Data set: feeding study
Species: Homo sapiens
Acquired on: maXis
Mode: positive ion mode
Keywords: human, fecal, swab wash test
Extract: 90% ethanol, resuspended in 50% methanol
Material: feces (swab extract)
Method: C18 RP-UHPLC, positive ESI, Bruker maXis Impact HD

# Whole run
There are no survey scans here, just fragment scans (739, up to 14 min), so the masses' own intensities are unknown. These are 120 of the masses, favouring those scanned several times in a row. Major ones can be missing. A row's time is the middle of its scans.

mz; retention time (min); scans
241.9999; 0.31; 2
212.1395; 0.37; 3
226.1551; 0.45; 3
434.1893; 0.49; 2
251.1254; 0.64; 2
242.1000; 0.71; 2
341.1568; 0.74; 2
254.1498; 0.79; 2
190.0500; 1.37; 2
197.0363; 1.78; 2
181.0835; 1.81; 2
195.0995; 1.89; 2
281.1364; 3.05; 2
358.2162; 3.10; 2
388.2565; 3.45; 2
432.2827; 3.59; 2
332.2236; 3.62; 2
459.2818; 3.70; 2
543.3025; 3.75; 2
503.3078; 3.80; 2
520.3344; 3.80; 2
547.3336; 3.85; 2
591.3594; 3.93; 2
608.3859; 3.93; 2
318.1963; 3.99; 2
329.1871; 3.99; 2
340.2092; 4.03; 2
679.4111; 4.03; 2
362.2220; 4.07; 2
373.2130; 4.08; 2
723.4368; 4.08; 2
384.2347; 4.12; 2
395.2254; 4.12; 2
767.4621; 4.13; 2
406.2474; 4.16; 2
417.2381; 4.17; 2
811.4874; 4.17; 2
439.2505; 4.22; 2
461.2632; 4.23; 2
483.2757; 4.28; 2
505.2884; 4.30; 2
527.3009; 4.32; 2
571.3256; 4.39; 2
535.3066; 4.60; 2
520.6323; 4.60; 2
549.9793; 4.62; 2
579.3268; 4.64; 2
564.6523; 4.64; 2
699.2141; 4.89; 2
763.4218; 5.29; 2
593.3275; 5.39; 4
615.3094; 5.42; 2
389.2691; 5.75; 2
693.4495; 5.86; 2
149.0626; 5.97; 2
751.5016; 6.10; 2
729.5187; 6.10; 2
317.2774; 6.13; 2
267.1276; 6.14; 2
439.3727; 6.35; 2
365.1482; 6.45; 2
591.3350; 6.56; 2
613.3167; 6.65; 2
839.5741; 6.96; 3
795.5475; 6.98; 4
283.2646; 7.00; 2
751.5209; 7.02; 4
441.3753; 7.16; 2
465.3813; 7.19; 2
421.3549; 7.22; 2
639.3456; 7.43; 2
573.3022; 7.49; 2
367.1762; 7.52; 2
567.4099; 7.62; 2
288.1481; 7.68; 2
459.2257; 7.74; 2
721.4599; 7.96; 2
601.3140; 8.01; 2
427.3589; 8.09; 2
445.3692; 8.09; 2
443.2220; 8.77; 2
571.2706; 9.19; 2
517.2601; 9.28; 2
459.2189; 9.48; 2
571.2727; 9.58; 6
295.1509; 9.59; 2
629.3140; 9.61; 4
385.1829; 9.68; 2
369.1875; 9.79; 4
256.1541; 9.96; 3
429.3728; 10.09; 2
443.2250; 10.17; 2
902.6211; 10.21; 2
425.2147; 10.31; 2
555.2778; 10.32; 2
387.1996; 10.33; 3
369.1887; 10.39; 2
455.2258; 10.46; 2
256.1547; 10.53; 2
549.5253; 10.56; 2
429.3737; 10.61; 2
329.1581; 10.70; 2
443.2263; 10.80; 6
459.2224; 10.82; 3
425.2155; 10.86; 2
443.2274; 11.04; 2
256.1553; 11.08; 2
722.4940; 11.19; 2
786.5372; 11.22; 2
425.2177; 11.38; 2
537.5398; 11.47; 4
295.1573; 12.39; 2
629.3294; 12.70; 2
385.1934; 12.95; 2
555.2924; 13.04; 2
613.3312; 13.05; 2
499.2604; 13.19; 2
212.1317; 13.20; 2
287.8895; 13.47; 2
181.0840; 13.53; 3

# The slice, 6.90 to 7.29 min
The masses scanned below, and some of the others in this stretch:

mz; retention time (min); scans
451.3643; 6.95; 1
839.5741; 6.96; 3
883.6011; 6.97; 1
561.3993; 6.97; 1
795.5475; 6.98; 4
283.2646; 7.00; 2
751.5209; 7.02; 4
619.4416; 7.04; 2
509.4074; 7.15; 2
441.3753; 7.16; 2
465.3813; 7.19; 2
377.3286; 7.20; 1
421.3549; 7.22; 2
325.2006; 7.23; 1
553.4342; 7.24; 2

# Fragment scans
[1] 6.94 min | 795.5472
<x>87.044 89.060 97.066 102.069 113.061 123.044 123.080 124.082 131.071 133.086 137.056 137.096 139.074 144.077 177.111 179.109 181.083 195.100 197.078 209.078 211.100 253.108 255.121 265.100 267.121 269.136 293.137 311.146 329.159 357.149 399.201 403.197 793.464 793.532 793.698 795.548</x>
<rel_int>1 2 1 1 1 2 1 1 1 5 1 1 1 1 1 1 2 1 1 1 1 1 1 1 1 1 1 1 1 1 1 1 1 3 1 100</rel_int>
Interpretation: Small ions: 97.066 C6H9O+, 89.060 C4H9O2+, 87.044 C4H7O2+. Often a marker: 89.060 (polyethylene glycol unit); isomers are possible.

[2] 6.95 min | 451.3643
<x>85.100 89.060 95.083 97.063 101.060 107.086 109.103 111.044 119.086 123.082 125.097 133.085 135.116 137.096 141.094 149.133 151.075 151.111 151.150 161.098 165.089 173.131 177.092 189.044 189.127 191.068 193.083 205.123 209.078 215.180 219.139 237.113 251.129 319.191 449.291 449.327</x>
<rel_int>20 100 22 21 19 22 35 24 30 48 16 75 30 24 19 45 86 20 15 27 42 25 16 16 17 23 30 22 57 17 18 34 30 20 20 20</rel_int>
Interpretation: Small ions: 149.133 C11H17+, 119.086 C9H11+, 107.086 C8H11+, 89.060 C4H9O2+, 85.100 C6H13+. Often a marker: 89.060 (polyethylene glycol unit); isomers are possible.

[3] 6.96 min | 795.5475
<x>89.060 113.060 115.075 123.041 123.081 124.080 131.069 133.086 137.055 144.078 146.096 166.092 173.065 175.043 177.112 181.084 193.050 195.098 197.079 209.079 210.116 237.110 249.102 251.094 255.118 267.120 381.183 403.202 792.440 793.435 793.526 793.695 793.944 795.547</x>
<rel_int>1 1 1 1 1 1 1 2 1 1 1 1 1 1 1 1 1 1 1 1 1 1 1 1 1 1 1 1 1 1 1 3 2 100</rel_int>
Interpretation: Small ions: 89.060 C4H9O2+. Often a marker: 89.060 (polyethylene glycol unit); isomers are possible.

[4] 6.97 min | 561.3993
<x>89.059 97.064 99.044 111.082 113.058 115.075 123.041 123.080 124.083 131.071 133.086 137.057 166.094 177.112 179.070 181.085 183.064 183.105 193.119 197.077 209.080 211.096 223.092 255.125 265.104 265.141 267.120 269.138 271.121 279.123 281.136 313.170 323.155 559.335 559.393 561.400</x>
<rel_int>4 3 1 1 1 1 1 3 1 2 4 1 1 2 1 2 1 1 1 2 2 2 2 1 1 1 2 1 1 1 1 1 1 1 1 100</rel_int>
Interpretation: Small ions: 89.059 C4H9O2+. Often a marker: 89.059 (polyethylene glycol unit); isomers are possible.

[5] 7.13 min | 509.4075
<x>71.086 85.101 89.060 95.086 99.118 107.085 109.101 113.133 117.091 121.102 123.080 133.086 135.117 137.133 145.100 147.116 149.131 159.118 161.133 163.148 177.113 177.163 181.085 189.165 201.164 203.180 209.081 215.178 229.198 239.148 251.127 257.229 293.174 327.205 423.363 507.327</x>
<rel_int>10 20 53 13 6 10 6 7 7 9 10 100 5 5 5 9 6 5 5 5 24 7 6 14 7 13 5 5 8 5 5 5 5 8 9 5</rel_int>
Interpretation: Likely formula C27H56O8 ([M+H]+, ion C27H57O8+). Class: Organooxygen compounds. A better scan would help confirm this.
Candidates for C27H56O8 [M+H]+, with the chance of each: CCCCCCCCCCCCCOCCOCCOCCOCCOCCOCCOCCO (0.10); CC(C)CCCCCCCCCCOCCOCCOCCOCCOCCOCCOCCO (0.08); something else (0.82)

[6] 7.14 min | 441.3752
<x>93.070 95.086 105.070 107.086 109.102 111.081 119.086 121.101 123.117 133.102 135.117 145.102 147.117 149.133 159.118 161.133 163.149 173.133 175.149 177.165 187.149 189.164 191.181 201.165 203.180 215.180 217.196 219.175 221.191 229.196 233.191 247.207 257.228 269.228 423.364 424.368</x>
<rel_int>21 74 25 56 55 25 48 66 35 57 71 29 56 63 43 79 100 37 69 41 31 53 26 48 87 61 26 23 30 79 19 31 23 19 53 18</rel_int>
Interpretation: Assigned product ions: 229.196 C17H25+, 203.180 C15H23+, 163.149 C12H19+, 161.133 C12H17+, 135.117 C10H15+, 95.086 C7H11+. [M+H]+ of Soyaspongenol C (C30H48O2); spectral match. CC1(C)C=CC2(C)CCC3(C)C(=CCC4C5(C)CCC(O)C(C)(CO)C5CCC43C)C2C1. Class: Lipids and lipid-like molecules / Prenol lipids.

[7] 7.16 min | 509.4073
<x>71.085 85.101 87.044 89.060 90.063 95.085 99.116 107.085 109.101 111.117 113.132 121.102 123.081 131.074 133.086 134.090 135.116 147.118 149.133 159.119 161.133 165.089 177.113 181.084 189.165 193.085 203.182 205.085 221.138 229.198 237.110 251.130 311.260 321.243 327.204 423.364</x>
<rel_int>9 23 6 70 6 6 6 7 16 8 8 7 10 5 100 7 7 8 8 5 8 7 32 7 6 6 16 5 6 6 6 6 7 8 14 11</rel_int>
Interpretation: Likely formula C27H56O8 ([M+H]+, ion C27H57O8+). A better scan would help confirm this.
Candidates for C27H56O8 [M+H]+, with the chance of each: CCCCCCCCCCCCCOCCOCCOCCOCCOCCOCCOCCO (0.10); CC(C)CCCCCCCCCCOCCOCCOCCOCCOCCOCCOCCO (0.08); something else (0.82)

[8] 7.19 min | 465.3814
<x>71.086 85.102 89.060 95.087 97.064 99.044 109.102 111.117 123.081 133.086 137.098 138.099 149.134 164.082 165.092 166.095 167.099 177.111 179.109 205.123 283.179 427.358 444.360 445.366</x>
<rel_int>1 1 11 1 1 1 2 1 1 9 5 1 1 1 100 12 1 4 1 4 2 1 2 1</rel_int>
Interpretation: Best ion formula, uncertain: C25H53O7+.

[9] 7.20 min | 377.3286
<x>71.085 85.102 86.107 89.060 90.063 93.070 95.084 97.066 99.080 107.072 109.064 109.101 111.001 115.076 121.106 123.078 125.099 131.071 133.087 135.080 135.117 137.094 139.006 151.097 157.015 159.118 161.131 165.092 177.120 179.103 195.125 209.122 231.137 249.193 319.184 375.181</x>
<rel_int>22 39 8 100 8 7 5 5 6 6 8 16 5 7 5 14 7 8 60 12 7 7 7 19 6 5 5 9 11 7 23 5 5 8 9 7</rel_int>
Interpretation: Assigned product ions: 151.097 C6H15O4+, 135.080 C9H11O+, 109.101 C8H13+, 109.064 C7H9O+, 85.102 C6H13+, 71.085 C5H11+. Best ion formula, uncertain: C21H45O5+. Class: Organooxygen compounds.
Candidates for C21H44O5 [M+H]+, with the chance of each: 2-[2-[2-(2-tridecoxyethoxy)ethoxy]ethoxy]ethanol, CCCCCCCCCCCCCOCCOCCOCCOCCO (0.40); 2-[2-[2-(2-tridecan-5-yloxyethoxy)ethoxy]ethoxy]ethanol, CCCCCCCCC(CCCC)OCCOCCOCCOCCO (0.03); something else (0.57)

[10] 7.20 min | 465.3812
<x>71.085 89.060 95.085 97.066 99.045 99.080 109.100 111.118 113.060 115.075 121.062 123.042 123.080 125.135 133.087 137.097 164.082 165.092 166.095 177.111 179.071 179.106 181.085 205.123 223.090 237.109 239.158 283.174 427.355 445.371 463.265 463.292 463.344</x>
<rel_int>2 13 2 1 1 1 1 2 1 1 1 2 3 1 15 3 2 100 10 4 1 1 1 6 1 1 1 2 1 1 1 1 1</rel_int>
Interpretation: Fragment formulas: 205.123 C13H17O2+, 165.092 C10H13O2+. Best ion formula, uncertain: C25H53O7+.

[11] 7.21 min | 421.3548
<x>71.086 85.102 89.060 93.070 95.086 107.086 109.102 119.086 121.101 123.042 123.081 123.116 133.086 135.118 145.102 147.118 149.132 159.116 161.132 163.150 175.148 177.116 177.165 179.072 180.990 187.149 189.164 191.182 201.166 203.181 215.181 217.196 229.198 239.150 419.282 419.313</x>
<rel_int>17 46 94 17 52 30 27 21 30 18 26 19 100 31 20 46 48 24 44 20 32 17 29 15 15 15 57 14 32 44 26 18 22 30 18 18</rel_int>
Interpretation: Best ion formula, uncertain: C23H49O6+. A better scan would help confirm this.
Candidates for C23H48O6 [M+H]+, with the chance of each: 2-[2-[2-[2-(2-tridecoxyethoxy)ethoxy]ethoxy]ethoxy]ethanol, CCCCCCCCCCCCCOCCOCCOCCOCCOCCO (0.25); something else (0.75)

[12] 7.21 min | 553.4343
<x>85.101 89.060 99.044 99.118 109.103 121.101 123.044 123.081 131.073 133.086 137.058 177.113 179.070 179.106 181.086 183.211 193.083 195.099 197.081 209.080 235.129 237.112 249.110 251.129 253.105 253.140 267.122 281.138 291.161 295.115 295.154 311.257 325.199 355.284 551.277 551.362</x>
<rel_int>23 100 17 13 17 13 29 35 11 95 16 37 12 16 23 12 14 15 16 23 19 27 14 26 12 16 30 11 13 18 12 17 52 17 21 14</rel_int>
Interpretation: Likely formula C29H60O9 ([M+H]+, ion C29H61O9+). A better scan would help confirm this.
Candidates for C29H60O9 [M+H]+, with the chance of each: CCCCCCCCCCCCCOCCOCCOCCOCCOCCOCCOCCOCCO (0.18); something else (0.82)

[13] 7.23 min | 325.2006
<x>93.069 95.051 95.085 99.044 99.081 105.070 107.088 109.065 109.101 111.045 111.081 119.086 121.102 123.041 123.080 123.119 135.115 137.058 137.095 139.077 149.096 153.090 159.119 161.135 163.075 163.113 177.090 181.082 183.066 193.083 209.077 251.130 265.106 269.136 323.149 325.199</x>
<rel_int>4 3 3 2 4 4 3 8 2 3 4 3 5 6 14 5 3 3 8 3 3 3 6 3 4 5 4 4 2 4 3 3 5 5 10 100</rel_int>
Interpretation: Neutral losses: C4H8 to 269.136. Small ions: 121.102 C9H13+, 119.086 C9H11+, 95.051 C6H7O+.

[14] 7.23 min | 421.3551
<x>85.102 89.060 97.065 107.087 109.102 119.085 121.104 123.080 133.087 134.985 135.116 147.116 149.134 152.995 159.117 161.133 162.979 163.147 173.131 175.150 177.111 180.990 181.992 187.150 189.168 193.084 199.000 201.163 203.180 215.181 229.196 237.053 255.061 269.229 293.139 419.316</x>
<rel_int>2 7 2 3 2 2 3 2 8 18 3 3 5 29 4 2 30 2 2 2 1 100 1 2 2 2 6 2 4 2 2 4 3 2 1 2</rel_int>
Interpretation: Best ion formula, uncertain: C23H49O6+. Some main peaks are unassigned, so the spectrum may be mixed.

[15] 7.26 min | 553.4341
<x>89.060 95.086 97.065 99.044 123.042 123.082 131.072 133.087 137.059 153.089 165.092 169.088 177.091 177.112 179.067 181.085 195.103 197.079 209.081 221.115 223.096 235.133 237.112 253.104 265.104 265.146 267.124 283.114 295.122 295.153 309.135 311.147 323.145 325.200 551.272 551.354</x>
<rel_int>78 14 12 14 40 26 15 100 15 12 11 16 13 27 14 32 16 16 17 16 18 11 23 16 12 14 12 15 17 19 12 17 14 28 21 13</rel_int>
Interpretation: Likely formula C29H60O9 ([M+H]+, ion C29H61O9+). A better scan would help confirm this.
Candidates for C29H60O9 [M+H]+, with the chance of each: CCCCCCCCCCCCCOCCOCCOCCOCCOCCOCCOCCOCCO (0.16); something else (0.84)

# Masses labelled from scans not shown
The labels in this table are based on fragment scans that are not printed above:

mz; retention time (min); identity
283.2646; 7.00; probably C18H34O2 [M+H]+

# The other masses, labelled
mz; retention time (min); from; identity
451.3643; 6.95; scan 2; unknown
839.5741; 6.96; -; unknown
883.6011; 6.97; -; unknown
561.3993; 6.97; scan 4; unknown
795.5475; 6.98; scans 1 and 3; unknown
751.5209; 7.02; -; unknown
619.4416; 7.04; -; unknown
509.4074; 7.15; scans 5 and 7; probably C27H56O8 [M+H]+, in a PEG-type series, so probably a contaminant
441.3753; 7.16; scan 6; putatively Soyaspongenol C, C30H48O2 [M+H]+
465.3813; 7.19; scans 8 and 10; tentatively C25H53O7+, in a PEG-type series, so probably a contaminant
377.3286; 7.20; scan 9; tentatively C21H45O5+, in a PEG-type series, so probably a contaminant
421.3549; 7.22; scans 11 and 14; tentatively C23H49O6+, in a PEG-type series, so probably a contaminant
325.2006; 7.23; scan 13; unknown
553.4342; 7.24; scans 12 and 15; probably C29H60O9 [M+H]+, in a PEG-type series, so probably a contaminant